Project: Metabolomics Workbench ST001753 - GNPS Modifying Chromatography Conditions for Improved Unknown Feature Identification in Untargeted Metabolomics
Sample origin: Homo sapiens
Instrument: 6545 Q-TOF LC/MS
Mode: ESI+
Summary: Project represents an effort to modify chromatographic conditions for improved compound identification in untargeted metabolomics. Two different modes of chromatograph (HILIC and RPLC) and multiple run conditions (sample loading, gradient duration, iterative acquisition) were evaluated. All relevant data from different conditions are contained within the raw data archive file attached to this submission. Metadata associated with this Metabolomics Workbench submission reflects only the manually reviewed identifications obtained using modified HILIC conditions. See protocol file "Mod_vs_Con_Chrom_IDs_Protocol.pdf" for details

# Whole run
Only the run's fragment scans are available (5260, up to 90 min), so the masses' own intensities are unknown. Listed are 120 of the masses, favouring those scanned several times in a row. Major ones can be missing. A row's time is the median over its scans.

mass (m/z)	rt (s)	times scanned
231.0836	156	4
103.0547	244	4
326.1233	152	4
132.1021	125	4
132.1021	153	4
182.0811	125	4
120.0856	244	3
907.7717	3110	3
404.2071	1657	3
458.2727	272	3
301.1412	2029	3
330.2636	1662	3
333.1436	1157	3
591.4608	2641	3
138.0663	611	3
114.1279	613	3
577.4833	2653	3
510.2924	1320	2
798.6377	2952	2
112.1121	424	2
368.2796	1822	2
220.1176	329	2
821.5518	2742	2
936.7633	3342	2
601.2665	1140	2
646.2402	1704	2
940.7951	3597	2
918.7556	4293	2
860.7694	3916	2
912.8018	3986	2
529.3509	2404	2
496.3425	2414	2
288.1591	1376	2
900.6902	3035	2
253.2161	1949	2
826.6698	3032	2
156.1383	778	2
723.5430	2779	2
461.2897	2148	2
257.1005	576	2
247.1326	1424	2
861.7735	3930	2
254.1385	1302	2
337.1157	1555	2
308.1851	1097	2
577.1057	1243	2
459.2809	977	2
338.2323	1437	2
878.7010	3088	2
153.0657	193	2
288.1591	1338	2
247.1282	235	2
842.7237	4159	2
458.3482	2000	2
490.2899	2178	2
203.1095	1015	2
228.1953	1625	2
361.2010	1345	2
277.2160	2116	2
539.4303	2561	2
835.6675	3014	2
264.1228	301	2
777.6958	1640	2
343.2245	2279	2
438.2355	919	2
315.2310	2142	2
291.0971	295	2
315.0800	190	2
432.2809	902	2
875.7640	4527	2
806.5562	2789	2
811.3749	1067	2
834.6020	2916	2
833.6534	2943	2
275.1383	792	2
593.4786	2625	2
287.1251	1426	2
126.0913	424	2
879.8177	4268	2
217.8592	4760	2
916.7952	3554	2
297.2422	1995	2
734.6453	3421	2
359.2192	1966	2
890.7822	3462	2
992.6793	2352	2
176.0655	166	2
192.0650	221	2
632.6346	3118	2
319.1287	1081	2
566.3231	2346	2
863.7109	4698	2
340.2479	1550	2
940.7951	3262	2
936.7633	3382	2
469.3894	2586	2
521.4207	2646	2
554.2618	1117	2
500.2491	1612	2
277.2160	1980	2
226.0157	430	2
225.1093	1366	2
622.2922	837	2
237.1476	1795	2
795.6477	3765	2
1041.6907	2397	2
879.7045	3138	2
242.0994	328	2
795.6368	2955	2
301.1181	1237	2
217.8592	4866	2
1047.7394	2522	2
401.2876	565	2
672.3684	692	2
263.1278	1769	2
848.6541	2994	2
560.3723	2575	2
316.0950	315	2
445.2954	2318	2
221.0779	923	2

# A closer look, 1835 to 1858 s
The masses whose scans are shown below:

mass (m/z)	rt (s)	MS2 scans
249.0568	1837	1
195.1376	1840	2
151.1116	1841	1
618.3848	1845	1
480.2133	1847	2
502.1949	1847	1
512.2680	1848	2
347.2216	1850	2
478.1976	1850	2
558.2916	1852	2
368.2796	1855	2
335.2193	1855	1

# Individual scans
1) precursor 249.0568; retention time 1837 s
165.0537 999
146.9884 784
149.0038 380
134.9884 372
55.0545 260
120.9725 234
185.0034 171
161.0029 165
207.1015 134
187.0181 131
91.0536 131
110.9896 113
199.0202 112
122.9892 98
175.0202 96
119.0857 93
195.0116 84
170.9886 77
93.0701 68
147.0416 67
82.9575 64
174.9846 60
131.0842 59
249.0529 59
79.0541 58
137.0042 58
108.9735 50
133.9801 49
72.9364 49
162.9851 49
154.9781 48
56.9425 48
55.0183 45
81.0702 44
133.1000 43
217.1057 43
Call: By mass alone: 119.0857 C9H11+, 93.0701 C7H9+, 91.0536 C7H7+, 79.0541 C6H7+, 55.0545 C4H7+.

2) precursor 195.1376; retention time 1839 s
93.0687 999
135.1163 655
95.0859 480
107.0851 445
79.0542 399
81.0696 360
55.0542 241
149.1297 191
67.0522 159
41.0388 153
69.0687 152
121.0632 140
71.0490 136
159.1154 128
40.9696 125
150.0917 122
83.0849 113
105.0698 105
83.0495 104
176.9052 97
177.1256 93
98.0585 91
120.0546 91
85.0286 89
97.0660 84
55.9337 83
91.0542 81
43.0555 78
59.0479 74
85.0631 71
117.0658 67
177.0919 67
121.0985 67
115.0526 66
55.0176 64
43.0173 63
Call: Ion C12H19O2+, likely [M+H]+ of C12H18O2; structure open. Estimated probability 0.79. Likely class: Lactones.
Peak assignments:
  41.0388 C3H5+
  43.0173 C2H3O+
  55.0176 C3H3O+
  55.0542 C4H7+
  69.0687 C5H9+
  71.0490 C4H7O+
  79.0542 C6H7+
  81.0696 C6H9+
  83.0495 C5H7O+
  83.0849 C6H11+
  85.0286 C4H5O2+
  91.0542 C7H7+
  93.0687 C7H9+
  95.0859 C7H11+
  105.0698 C8H9+ (loss of C4H10O2)
  107.0851 C8H11+ (loss of C4H8O2)
  135.1163 C10H15+ (loss of C2H4O2)

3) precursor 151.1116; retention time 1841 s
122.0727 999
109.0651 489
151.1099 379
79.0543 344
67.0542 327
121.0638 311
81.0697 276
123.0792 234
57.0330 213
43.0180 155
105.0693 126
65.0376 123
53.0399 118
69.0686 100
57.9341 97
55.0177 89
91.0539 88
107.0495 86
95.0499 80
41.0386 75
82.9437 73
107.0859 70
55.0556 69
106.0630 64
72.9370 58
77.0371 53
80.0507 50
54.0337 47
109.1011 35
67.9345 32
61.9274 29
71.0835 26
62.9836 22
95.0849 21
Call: The ion is C10H15O+. Estimated probability 0.99.
Peak assignments:
  41.0386 C3H5+
  43.0180 C2H3O+
  55.0177 C3H3O+ (loss of C7H12)
  57.0330 C3H5O+ (loss of C7H10)
  65.0376 C5H5+ (loss of C5H10O)
  67.0542 C5H7+ (loss of C5H8O)
  79.0543 C6H7+ (loss of C4H8O)
  81.0697 C6H9+ (loss of C4H6O)
  91.0539 C7H7+ (loss of C3H8O)
  95.0499 C6H7O+ (loss of C4H8)
  105.0693 C8H9+ (loss of C2H6O)
  107.0495 C7H7O+ (loss of C3H8)
  107.0859 C8H11+ (loss of C2H4O)
  109.0651 C7H9O+ (loss of C3H6)
  121.0638 C8H9O+ (loss of C2H6)
  122.0727 C8H10O+•
  123.0792 C8H11O+ (loss of C2H4)
  151.1099 C10H15O+ (precursor)

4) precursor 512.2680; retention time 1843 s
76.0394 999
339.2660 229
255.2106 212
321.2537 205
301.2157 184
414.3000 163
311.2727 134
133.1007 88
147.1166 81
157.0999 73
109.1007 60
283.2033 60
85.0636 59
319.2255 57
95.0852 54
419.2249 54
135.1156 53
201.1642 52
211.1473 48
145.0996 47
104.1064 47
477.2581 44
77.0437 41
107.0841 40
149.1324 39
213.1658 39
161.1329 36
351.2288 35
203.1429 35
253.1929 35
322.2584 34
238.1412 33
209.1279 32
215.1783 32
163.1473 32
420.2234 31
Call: Ion formula probably C26H42NO7S+. Estimated probability 0.72.
Peak assignments:
  76.0394 C2H6NO2+
  95.0852 C7H11+
  104.1064 C5H14NO+
  109.1007 C8H13+
  133.1007 C10H13+
  135.1156 C10H15+
  147.1166 C11H15+
  157.0999 C12H13+
  201.1642 C15H21+
  211.1473 C16H19+
  255.2106 C19H27+
  301.2157 C20H29O2+
  311.2727 C23H35+
  319.2255 C20H31O3+
  339.2660 C24H35O+
  414.3000 C26H40NO3+ (loss of H2O4S)
  419.2249 C24H35O4S+ (loss of C2H7NO3)
Ranked candidates:
  26% CC(CCC(=O)NCC(=O)O)C1CCC2C3CC=C4CC(OS(=O)(=O)O)CCC4(C)C3CCC12C as [M+H]+
  5% CC(CCC(=O)NCC(=O)O)C1CCC2C3C(O)CC4CC(OS(=O)(=O)O)CCC4(C)C3CCC12C as [M+H-H2O]+
  69% none of these

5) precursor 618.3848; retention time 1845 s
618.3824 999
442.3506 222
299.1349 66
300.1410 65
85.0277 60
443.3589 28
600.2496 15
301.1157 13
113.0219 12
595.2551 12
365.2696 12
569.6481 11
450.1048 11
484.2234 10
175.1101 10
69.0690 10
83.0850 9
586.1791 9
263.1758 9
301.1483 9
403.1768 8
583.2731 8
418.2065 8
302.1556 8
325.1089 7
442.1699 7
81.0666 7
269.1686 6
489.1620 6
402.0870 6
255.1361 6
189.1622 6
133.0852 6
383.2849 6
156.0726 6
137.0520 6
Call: Neutral losses: C6H8O6 to 442.3506. By mass alone: 85.0277 C4H5O2+.

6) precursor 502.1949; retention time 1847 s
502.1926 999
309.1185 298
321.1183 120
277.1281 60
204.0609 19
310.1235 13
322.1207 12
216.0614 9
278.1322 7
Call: Ion formula probably C26H29N3NaO6+. Estimated probability 0.61. Likely class: Tetrapyrroles and derivatives.
Peak assignments:
  204.0609 C6H10N3O5+
  277.1281 C13H20NNaO4+•
  321.1183 C14H20NNaO6+•
  502.1926 C26H29N3NaO6+ (precursor)
Ranked candidates for C26H29N3O6 [M+Na]+:
  21% C=CC1=C(C)C(=Cc2[nH]c(Cc3[nH]c(C=O)c(C)c3CCC(=O)O)c(CCC(=O)O)c2C)NC1=O
  17% C=CC1=C(C)C(=O)NC1=Cc1[nH]c(Cc2[nH]c(C=O)c(C)c2CCC(=O)O)c(CCC(=O)O)c1C
  62% none of these

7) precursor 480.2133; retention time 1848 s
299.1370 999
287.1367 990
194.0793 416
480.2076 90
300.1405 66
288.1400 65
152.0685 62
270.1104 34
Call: Ion C26H30N3O6+, likely [M+H]+ of C26H29N3O6; structure open. Estimated probability 0.95. Likely class: Tetrapyrroles and derivatives.
Peak assignments:
  287.1367 C13H21NO6+•
  299.1370 C17H19N2O3+
  480.2076 C26H30N3O6+ (precursor)
Ranked candidates for C26H29N3O6 [M+H]+:
  19% C=CC1=C(C)C(=Cc2[nH]c(Cc3[nH]c(C=O)c(C)c3CCC(=O)O)c(CCC(=O)O)c2C)NC1=O
  18% C=CC1=C(C)C(=O)NC1=Cc1[nH]c(Cc2[nH]c(C=O)c(C)c2CCC(=O)O)c(CCC(=O)O)c1C
  63% none of these

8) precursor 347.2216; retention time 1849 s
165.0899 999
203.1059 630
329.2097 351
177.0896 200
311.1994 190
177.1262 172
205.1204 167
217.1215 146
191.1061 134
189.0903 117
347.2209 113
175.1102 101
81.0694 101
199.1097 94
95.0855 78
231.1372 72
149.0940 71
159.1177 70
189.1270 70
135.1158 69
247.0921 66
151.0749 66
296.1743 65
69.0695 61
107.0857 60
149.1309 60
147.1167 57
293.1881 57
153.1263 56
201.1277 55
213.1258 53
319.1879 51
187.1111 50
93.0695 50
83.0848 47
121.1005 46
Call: The ion is C21H31O4+. Estimated probability 1.00.
Peak assignments:
  69.0695 C5H9+
  81.0694 C6H9+
  83.0848 C6H11+
  93.0695 C7H9+
  95.0855 C7H11+
  107.0857 C8H11+
  121.1005 C9H13+
  135.1158 C10H15+
  147.1167 C11H15+
  151.0749 C9H11O2+
  153.1263 C10H17O+
  165.0899 C10H13O2+
  177.0896 C11H13O2+
  177.1262 C12H17O+
  187.1111 C13H15O+
  189.0903 C12H13O2+
  189.1270 C13H17O+
  191.1061 C12H15O2+
  201.1277 C14H17O+
  203.1059 C13H15O2+
  217.1215 C14H17O2+
  231.1372 C15H19O2+
  293.1881 C21H25O+ (loss of 3 H2O)
  311.1994 C21H27O2+ (loss of 2 H2O)
  329.2097 C21H29O3+ (loss of H2O)
  347.2209 C21H31O4+ (precursor)

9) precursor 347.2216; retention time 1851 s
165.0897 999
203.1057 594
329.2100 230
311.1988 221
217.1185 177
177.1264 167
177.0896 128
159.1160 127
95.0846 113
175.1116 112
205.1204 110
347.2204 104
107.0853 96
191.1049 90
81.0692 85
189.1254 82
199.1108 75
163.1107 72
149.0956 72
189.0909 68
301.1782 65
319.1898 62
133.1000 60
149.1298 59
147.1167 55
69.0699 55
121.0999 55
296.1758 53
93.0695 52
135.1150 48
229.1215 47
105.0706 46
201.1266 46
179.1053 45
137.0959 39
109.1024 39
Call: Ion C21H31O4+, likely [M+H]+ of C21H30O4; structure open. Estimated probability 0.96.
Peak assignments:
  69.0699 C5H9+
  81.0692 C6H9+
  93.0695 C7H9+
  95.0846 C7H11+
  105.0706 C8H9+
  107.0853 C8H11+
  121.0999 C9H13+
  133.1000 C10H13+
  147.1167 C11H15+
  149.0956 C10H13O+
  159.1160 C12H15+
  163.1107 C11H15O+
  165.0897 C10H13O2+
  175.1116 C12H15O+
  177.1264 C12H17O+
  179.1053 C11H15O2+
  189.0909 C12H13O2+
  199.1108 C14H15O+
  201.1266 C14H17O+
  203.1057 C13H15O2+
  229.1215 C15H17O2+
  301.1782 C19H25O3+ (loss of C2H6O)
  311.1988 C21H27O2+ (loss of 2 H2O)
  319.1898 C19H27O4+ (loss of C2H4)
  329.2100 C21H29O3+ (loss of H2O)
  347.2204 C21H31O4+ (precursor)
Ranked candidates for C21H30O4 [M+H]+:
  13% Cc1c(C)c2c(c(C)c1O)C=CC(C)(CCCC(C)CCC(=O)O)O2 (in silico)
  87% none of these

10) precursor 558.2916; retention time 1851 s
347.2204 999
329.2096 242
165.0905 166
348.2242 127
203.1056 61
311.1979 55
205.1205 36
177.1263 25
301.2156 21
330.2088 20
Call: Ion C27H44NO11+, likely [M+NH4]+ of C27H40O11; structure open. Estimated probability 0.94.
Peak assignments:
  165.0905 C10H13O2+
  203.1056 C13H15O2+
  329.2096 C21H29O3+
  347.2204 C21H31O4+

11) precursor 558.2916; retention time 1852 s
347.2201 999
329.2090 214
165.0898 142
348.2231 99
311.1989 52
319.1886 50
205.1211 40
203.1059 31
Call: Ion C27H44NO11+, likely [M+NH4]+ of C27H40O11; structure open. Estimated probability 0.96.
Peak assignments:
  165.0898 C10H13O2+
  319.1886 C19H27O4+
  329.2090 C21H29O3+
  347.2201 C21H31O4+

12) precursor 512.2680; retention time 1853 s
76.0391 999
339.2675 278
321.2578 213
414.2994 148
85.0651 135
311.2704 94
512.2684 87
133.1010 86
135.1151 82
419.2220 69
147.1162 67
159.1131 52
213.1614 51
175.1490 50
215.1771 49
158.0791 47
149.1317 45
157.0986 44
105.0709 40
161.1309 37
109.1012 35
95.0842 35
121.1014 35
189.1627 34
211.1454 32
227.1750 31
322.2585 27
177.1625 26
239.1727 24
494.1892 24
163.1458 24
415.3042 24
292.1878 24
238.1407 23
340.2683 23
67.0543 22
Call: Ion formula probably C26H42NO7S+. Estimated probability 0.72. Likely class: Steroids and steroid derivatives.
Peak assignments:
  76.0391 C2H6NO2+
  85.0651 C5H9O+
  133.1010 C10H13+
  147.1162 C11H15+
  149.1317 C11H17+
  321.2578 C24H33+
  339.2675 C24H35O+
  414.2994 C26H40NO3+ (loss of H2O4S)
  512.2684 C26H42NO7S+ (precursor)
Ranked candidates:
  27% CC(CCC(=O)NCC(=O)O)C1CCC2C3CC=C4CC(OS(=O)(=O)O)CCC4(C)C3CCC12C as [M+H]+
  5% CC(CCC(=O)NCC(=O)O)C1CCC2C3C(O)CC4CC(OS(=O)(=O)O)CCC4(C)C3CCC12C as [M+H-H2O]+
  68% none of these

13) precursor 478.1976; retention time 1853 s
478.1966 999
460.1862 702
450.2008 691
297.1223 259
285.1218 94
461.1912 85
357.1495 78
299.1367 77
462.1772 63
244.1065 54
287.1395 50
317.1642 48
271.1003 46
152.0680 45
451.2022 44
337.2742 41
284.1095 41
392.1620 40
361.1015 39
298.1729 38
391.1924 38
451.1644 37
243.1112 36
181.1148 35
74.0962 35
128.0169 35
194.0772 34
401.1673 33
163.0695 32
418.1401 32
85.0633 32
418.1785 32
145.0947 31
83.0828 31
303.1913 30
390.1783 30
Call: The ion is C26H28N3O6+. Estimated probability 1.00. Likely class: Tetrapyrroles and derivatives.
Peak assignments:
  74.0962 C4H12N+
  194.0772 C5H12N3O5+
  243.1112 C14H15N2O2+
  244.1065 C13H14N3O2+
  285.1218 C16H17N2O3+
  287.1395 C16H19N2O3+
  297.1223 C17H17N2O3+
  299.1367 C14H21NO6+•
  317.1642 C21H21N2O+
  357.1495 C24H21O3+
  450.2008 C25H28N3O5+ (loss of CO)
  460.1862 C26H26N3O5+ (loss of H2O)
  478.1966 C26H28N3O6+ (precursor)
Ranked candidates for C26H27N3O6 [M+H]+:
  6% C=CC1=C(C)C(=O)N=C1C=c1[nH]c(=Cc2[nH]c(C=O)c(C)c2CCC(=O)O)c(CCC(=O)O)c1C (in silico)
  6% C=CC1=C(C)C(C=c2[nH]c(=Cc3[nH]c(C=O)c(C)c3CCC(=O)O)c(CCC(=O)O)c2C)=NC1=O (in silico)
  88% none of these

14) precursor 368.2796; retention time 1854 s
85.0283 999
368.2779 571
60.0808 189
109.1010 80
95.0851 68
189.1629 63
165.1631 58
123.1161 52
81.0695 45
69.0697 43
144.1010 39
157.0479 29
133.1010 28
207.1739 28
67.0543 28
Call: Fragments are those of a acylcarnitine. Mass fits CAR 14:2, C21H37NO4, as [M+H]+. Double-bond position and branching are not determined.
Peak assignments:
  60.0808 C3H10N+
  69.0697 C5H9+
  81.0695 C6H9+
  85.0283 C4H5O2+
  95.0851 C7H11+
  109.1010 C8H13+
  123.1161 C9H15+
  165.1631 C12H21+
  189.1629 C14H21+
  368.2779 C21H38NO4+ (precursor)

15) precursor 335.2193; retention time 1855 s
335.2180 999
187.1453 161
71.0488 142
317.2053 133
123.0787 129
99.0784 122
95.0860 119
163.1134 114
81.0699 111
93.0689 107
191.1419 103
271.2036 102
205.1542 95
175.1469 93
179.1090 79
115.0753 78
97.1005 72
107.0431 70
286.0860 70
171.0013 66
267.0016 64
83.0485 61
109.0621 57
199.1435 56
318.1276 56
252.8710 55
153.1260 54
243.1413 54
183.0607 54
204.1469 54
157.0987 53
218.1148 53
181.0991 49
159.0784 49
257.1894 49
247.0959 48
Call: Ion formula probably C18H32NaO4+. Estimated probability 0.58.
Peak assignments:
  71.0488 C4H7O+
  81.0699 C6H9+
  83.0485 C5H7O+
  93.0689 C7H9+
  95.0860 C7H11+
  97.1005 C7H13+
  109.0621 C5H10NaO+
  115.0753 C6H11O2+
  123.0787 C6H12NaO+
  159.0784 C9H12NaO+
  175.1469 C13H19+
  191.1419 C13H19O+
  257.1894 C18H25O+
  271.2036 C17H28NaO+ (loss of CH2O2 + H2O)
  335.2180 C18H32NaO4+ (precursor)

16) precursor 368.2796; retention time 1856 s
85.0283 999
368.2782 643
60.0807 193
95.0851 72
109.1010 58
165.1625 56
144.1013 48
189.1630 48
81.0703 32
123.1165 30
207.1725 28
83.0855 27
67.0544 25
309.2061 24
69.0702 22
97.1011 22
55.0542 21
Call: CAR 14:2, C21H37NO4, [M+H]+; acylcarnitine by its class-specific fragments.
Peak assignments:
  60.0807 C3H10N+
  85.0283 C4H5O2+
  95.0851 C7H11+
  109.1010 C8H13+
  144.1013 C7H14NO2+
  165.1625 C12H21+
  189.1630 C14H21+
  368.2782 C21H38NO4+ (precursor)

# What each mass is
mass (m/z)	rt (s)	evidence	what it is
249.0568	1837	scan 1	unassigned
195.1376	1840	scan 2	probably C12H18O2 [M+H]+
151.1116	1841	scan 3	C10H15O+
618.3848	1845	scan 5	unassigned
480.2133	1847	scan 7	probably C26H29N3O6 [M+H]+
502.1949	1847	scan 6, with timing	probably [M+Na]+ of the molecule that gives 480.2133 (C26H29N3O6)
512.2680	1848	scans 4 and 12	tentatively C26H42NO7S+
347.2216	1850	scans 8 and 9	probably C21H30O4 [M+H]+
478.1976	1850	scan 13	C26H28N3O6+
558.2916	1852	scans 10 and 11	probably C27H40O11 [M+NH4]+
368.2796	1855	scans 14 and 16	CAR 14:2, C21H37NO4 [M+H]+
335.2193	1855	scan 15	tentatively C18H32NaO4+

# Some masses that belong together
- At 1847 s, 2 masses probably come from one molecule, C26H29N3O6: 480.2133 [M+H]+ and 502.1949 [M+Na]+.